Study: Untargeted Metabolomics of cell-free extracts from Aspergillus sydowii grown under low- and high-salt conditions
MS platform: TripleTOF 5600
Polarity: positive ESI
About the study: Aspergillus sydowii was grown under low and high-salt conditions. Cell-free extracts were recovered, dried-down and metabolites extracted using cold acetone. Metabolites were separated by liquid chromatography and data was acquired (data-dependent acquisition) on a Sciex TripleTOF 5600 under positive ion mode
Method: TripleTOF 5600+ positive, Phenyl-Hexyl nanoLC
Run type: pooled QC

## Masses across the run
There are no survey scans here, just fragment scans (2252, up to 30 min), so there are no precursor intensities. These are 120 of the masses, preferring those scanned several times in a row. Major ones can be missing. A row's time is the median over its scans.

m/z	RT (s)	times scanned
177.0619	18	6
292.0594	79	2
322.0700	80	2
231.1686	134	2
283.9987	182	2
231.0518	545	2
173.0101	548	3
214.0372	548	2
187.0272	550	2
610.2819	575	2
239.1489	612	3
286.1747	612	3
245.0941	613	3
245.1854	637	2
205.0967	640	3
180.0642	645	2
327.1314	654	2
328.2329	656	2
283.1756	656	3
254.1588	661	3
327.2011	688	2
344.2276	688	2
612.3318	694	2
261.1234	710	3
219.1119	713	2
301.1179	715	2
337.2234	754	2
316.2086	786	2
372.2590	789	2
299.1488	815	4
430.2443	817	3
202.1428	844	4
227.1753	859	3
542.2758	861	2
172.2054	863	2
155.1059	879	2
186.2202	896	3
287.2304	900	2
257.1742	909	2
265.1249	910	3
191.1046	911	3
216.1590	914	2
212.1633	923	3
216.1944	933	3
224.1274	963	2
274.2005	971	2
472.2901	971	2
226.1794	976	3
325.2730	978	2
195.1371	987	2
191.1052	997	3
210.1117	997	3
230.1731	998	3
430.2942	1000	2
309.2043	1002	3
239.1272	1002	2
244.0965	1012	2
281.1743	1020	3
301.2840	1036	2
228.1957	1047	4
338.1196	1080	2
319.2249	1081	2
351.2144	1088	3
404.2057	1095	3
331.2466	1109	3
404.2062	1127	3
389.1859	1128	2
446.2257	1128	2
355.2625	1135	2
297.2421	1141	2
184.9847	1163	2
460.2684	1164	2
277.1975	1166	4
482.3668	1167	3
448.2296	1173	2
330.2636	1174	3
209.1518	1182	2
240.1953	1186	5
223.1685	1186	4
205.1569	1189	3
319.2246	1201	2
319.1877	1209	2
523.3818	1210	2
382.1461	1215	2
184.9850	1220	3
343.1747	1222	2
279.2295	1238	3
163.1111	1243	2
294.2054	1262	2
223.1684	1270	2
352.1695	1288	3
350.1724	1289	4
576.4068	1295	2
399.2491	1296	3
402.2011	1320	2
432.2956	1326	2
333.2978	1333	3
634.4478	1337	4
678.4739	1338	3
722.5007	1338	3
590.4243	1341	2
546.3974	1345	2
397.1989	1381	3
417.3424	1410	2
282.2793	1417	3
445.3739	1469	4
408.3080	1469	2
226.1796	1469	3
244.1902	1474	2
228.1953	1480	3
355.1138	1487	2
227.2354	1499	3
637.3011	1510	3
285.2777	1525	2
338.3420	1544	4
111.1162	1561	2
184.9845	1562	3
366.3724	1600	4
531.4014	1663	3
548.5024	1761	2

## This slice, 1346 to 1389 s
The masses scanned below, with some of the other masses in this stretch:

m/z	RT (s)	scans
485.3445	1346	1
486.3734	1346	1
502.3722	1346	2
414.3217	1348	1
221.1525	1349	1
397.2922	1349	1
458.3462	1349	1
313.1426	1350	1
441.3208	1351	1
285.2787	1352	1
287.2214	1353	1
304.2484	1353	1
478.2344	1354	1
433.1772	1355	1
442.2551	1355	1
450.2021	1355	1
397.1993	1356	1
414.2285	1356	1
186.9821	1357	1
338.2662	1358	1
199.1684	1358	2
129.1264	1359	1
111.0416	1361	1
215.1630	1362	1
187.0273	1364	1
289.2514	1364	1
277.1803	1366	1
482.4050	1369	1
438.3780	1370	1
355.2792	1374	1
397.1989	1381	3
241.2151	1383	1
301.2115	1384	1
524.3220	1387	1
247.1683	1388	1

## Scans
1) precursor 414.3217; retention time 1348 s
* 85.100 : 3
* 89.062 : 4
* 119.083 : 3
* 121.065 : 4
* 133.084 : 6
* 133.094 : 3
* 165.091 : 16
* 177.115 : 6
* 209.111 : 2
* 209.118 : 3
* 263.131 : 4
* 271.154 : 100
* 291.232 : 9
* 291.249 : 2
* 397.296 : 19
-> Tentatively CCCCCCC(C)(C)c1ccc(OCCOCCOCCOCCO)cc1 or a related isomer (C23H40O5, [M+NH4]+). (p = 0.51).
Candidates for C23H40O5 [M+NH4]+, with the chance of each:
  43% CCCCCCC(C)(C)c1ccc(OCCOCCOCCOCCO)cc1
  14% nonoxynol 4, CCCCCCCCCc1ccc(OCCOCCOCCOCCO)cc1
  3% CCCCCC(C)(CC)c1ccc(OCCOCCOCCOCCO)cc1
  40% other
Annotated peaks:
  121.065 = C8H9O+
  165.091 = C10H13O2+
  271.154 = C14H23O5+
  397.296 = C23H41O5+ (NH3 lost)

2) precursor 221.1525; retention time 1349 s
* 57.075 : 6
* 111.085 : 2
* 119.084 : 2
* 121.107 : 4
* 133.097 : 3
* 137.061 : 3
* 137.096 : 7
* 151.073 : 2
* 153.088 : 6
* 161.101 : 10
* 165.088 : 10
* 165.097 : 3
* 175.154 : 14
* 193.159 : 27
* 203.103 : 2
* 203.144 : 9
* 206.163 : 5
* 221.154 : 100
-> Ion formula C14H21O2+; adduct and structure open.

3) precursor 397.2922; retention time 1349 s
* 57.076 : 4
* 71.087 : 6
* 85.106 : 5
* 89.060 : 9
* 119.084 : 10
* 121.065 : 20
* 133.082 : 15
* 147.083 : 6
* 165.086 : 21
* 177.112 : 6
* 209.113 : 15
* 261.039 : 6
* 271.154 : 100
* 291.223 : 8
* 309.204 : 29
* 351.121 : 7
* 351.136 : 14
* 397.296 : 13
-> Elutes with scan 1, and together they fit one molecule, C23H40O5, as [M+NH4]+ there and [M+H]+ here. So this ion is probably C23H41O5+.
Candidates for C23H40O5 [M+H]+, with the chance of each:
  25% CCCCCCC(C)(C)c1ccc(OCCOCCOCCOCCO)cc1
  17% nonoxynol 4, CCCCCCCCCc1ccc(OCCOCCOCCOCCO)cc1
  58% other
Annotated peaks:
  71.087 = C5H11+
  121.065 = C8H9O+
  271.154 = C14H23O5+
  309.204 = C18H29O4+ (C5H12O lost)
  397.296 = C23H41O5+ precursor

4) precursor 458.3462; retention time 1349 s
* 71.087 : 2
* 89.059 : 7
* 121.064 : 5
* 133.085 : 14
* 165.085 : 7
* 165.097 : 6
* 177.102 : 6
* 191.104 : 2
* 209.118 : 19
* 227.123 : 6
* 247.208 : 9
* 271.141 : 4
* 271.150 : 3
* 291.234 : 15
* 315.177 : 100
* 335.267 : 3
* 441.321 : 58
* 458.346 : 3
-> Tentative composition C25H48NO6+. This spectrum alone may not be enough to confirm it. Some main peaks are unassigned, so the spectrum may be mixed.

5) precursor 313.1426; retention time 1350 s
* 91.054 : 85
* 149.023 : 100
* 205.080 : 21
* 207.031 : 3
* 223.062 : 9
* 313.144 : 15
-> [M+H]+ of C19H20O4; probably Benzyl butyl phthalate, CCCCOC(=O)c1ccccc1C(=O)OCc1ccccc1 or a near isomer. (p = 0.90). Likely class: Benzene and substituted derivatives.
Annotated peaks:
  91.054 = C7H7+
  149.023 = C8H5O3+
  313.144 = C19H21O4+ precursor

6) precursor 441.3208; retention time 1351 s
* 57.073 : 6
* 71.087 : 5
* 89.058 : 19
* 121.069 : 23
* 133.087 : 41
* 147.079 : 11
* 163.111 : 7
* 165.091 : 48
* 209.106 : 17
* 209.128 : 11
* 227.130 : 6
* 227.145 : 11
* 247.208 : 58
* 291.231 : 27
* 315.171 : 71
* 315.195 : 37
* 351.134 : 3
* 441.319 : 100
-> Ion formula C25H45O6+; adduct and structure open. A better scan would help confirm this.

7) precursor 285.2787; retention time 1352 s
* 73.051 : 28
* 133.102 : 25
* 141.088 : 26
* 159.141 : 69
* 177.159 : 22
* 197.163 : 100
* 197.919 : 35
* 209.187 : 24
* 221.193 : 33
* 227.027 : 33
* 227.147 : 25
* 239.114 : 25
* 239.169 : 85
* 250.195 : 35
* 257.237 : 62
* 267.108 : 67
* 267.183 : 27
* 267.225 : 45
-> No formula scored well. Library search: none.

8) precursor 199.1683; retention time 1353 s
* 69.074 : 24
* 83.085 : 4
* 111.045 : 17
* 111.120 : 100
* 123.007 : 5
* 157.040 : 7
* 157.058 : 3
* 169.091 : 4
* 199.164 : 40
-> Ion formula C12H23O2+; adduct and structure open. A better scan would help confirm this. Some main peaks are unassigned, so the spectrum may be mixed.

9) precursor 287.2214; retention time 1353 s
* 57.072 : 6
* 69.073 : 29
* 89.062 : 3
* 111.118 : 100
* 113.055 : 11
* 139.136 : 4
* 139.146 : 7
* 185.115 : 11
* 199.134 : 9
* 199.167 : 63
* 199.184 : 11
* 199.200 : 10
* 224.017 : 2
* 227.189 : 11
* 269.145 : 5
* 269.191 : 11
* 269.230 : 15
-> Ion formula C16H31O4+; adduct and structure open. A better scan would help confirm this.

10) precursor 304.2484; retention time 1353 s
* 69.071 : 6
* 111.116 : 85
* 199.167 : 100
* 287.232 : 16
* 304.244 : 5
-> Ion formula C16H34NO4+; adduct and structure open. A better scan would help confirm this. Some main peaks are unassigned, so the spectrum may be mixed.

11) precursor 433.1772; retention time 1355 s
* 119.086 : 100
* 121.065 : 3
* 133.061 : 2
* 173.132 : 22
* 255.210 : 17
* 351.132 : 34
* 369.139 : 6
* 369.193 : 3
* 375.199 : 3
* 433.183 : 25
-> Small ions: 173.132 C13H17+, 119.086 C9H11+. Formula candidates: C22H29N2O5S+ 0.20. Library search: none.

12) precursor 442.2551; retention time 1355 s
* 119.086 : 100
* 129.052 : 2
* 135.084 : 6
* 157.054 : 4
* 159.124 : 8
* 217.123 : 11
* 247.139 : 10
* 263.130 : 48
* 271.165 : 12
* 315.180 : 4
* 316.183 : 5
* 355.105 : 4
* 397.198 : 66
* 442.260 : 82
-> Tentative composition C26H36NO5+. (p = 0.56).
Annotated peaks:
  119.086 = C9H11+
  217.123 = C14H17O2+
  397.198 = C24H29O5+ (C2H7N lost)
  442.260 = C26H36NO5+ precursor

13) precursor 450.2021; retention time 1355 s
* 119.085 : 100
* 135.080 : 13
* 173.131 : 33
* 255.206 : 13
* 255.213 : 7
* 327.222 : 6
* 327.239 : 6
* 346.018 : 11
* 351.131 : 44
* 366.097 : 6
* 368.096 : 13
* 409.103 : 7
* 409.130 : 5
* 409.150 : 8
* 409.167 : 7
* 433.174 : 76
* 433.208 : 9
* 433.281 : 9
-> Precursor loses NH3 to 433.174. Small ions: 119.085 C9H11+. No formula scored well. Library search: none.

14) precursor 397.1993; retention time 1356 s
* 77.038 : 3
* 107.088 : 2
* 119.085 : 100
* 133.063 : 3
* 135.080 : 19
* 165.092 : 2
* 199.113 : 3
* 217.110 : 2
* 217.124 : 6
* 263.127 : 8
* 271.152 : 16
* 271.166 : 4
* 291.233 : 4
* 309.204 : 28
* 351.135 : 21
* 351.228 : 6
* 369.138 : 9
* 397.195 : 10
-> Ion formula C24H29O5+; adduct and structure open. Another ion of the same compound would help confirm this. (p = 0.92).
Annotated peaks:
  119.085 = C9H11+
  135.080 = C9H11O+
  217.124 = C14H17O2+
  263.127 = C15H19O4+

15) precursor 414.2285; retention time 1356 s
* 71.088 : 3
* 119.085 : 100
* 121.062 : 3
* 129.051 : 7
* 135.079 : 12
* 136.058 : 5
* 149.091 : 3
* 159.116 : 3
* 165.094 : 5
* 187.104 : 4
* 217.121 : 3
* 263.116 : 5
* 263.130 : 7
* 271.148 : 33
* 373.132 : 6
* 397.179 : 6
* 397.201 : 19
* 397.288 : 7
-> Ion formula C24H32NO5+; adduct and structure open. A better scan would help confirm this. (p = 0.97).
Annotated peaks:
  119.085 = C9H11+
  271.148 = C21H19+
  397.201 = C24H29O5+ (NH3 lost)

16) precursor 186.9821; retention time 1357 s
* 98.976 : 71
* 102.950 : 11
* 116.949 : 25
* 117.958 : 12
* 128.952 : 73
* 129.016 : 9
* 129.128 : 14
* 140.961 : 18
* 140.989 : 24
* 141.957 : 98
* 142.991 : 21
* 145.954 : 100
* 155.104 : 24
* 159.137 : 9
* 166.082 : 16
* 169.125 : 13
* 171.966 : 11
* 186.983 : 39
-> Reads as inorganic or metal-containing ion. (p = 0.80)

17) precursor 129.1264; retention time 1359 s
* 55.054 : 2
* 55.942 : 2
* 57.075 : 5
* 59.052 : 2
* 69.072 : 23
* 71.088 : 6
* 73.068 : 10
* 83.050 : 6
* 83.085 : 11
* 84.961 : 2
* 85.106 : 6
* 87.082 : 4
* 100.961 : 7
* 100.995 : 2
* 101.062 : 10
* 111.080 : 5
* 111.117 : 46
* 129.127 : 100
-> Tentative composition C8H17O+.

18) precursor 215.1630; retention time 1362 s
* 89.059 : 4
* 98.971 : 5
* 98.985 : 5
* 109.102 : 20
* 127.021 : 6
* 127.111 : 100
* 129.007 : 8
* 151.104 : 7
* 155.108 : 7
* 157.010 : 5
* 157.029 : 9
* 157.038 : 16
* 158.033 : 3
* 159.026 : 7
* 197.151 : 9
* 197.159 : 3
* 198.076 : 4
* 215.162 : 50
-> Formula candidates: C12H23O3+ 0.60. The first would be C12H22O3 as [M+H]+. If C12H23O3+: fragments: 127.111 C8H15O+, 109.102 C8H13+. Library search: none.

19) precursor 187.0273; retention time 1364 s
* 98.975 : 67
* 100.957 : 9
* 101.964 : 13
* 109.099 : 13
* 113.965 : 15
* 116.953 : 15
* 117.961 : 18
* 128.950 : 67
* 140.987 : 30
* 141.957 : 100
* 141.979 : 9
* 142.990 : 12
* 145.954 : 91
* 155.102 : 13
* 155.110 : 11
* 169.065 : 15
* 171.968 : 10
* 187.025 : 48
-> Reads as inorganic or metal-containing ion. (p = 0.80)

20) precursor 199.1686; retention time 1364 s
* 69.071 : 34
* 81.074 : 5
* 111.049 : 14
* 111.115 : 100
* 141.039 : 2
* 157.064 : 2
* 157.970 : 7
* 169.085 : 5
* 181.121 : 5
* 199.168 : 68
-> Ion formula C12H23O2+; adduct and structure open. Another ion of the same compound would help confirm this.

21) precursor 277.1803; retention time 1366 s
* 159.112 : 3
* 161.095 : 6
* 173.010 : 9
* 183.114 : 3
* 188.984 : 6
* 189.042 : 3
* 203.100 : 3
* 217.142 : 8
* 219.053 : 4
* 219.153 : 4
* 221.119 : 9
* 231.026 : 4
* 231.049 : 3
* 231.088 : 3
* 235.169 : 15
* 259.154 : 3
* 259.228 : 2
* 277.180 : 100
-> Tentative composition C17H25O3+. This spectrum alone may not be enough to confirm it.

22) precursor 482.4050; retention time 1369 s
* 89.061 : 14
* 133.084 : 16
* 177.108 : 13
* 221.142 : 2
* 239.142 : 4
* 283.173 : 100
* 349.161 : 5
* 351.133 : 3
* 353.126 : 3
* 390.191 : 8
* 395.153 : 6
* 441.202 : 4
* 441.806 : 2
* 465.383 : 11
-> Ion C25H56NO7+, likely [M+NH4]+ of C25H52O7; structure open. A better scan would help confirm this. (p = 0.71).
Candidates for C25H52O7 [M+NH4]+, with the chance of each:
  18% CCCCCCCCCCCCCOCCOCCOCCOCCOCCOCCO
  6% CCCCCCCCCCCC(C)OCCOCCOCCOCCOCCOCCO (in silico)
  76% other
Annotated peaks:
  283.173 = C12H27O7+

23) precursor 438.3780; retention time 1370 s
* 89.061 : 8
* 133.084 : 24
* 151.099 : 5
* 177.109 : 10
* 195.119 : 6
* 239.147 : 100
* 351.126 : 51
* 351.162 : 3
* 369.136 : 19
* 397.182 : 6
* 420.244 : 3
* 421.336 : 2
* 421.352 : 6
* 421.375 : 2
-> Tentative composition C23H52NO6+. Another ion of the same compound would help confirm this. Some main peaks are unassigned, so the spectrum may be mixed.

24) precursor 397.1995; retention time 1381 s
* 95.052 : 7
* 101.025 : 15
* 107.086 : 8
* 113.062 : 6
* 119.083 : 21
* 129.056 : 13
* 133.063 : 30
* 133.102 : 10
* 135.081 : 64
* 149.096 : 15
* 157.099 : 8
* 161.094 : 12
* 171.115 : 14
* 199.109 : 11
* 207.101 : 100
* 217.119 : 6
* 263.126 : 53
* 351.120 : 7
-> Small ions: 133.102 C10H13+, 107.086 C8H11+. No formula scored well. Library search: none.

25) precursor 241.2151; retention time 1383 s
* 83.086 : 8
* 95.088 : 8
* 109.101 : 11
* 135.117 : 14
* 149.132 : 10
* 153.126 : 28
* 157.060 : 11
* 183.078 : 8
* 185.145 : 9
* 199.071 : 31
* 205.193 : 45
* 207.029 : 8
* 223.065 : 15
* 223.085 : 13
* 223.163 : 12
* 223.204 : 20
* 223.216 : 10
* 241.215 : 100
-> Ion formula C15H29O2+; adduct and structure open.

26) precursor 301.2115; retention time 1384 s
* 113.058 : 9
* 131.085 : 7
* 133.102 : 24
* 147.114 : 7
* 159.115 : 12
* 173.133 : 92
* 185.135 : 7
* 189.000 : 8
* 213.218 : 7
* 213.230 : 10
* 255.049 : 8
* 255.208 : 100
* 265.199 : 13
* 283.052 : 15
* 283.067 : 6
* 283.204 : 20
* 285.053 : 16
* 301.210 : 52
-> Tentative composition C15H29N2O4+. (p = 0.63).
Annotated peaks:
  131.085 = C10H11+
  133.102 = C10H13+
  173.133 = C13H17+
  255.208 = C14H27N2O2+ (CH2O2 lost)
  283.204 = C15H27N2O3+ (H2O lost)
  301.210 = C15H29N2O4+ precursor

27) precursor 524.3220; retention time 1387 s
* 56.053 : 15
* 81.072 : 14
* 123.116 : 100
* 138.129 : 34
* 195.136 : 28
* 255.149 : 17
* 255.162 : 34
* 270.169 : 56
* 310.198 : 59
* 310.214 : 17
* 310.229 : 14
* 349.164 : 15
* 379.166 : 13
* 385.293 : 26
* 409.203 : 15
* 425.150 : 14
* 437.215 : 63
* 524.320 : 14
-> Tentative composition C28H46NO8+. (p = 0.53).
Annotated peaks:
  123.116 = C9H15+
  138.129 = C9H16N+
  270.169 = C14H24NO4+
  349.164 = C19H25O6+
  385.293 = C22H41O5+
  437.215 = C23H33O8+ (C5H13N lost)
  524.320 = C28H46NO8+ precursor

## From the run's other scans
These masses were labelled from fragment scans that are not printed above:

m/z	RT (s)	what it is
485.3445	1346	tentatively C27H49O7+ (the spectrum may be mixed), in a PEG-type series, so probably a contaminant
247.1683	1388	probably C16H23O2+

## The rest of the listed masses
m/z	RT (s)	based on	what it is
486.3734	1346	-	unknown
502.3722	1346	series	probably an ethoxylated polymer, one of a series 44.026 Da apart in neutral mass
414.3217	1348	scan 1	tentatively CCCCCCC(C)(C)c1ccc(OCCOCCOCCOCCO)cc1 or an isomer, C23H40O5 [M+NH4]+, usually a lab contaminant
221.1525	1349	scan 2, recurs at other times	probably C14H21O2+ (perhaps background, or a peak's tail)
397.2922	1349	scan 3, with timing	probably [M+H]+ of the molecule that gives 414.3217 (tentatively CCCCCCC(C)(C)c1ccc(OCCOCCOCCOCCO)cc1 or an isomer), usually a lab contaminant
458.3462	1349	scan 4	tentatively C25H48NO6+ (the spectrum may be mixed), in a PEG-type series, so probably a contaminant
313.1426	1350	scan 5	likely Benzyl butyl phthalate or an isomer, C19H20O4 [M+H]+, usually a lab contaminant
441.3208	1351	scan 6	probably C25H45O6+, in a PEG-type series, so probably a contaminant
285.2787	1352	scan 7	unknown
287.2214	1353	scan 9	probably C16H31O4+
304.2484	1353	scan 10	probably C16H34NO4+ (the spectrum may be mixed)
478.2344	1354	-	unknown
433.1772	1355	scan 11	unknown
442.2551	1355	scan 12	tentatively C26H36NO5+
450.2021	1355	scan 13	unknown
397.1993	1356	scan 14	probably C24H29O5+
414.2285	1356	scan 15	probably C24H32NO5+
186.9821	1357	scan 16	probably an inorganic or metal-containing ion
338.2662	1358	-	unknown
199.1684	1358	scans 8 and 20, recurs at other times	probably C12H23O2+ (the spectrum may be mixed) (perhaps background, or a peak's tail)
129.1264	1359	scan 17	tentatively C8H17O+
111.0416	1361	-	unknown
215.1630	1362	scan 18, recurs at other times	unknown (perhaps background, or a peak's tail)
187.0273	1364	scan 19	probably an inorganic or metal-containing ion
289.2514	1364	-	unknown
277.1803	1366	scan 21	tentatively C17H25O3+
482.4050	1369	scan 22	probably C25H52O7 [M+NH4]+
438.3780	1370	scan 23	tentatively C23H52NO6+ (the spectrum may be mixed)
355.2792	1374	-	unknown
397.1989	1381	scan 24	unknown
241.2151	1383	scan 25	probably C15H29O2+
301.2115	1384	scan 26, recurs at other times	tentatively C15H29N2O4+ (perhaps background, or a peak's tail)
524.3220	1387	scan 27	tentatively C28H46NO8+

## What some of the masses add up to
- At 1348 s, 2 masses probably come from one molecule, tentatively CCCCCCC(C)(C)c1ccc(OCCOCCOCCOCCO)cc1 or an isomer (C23H40O5), usually a lab contaminant: 414.3217 [M+NH4]+ and 397.2922 [M+H]+.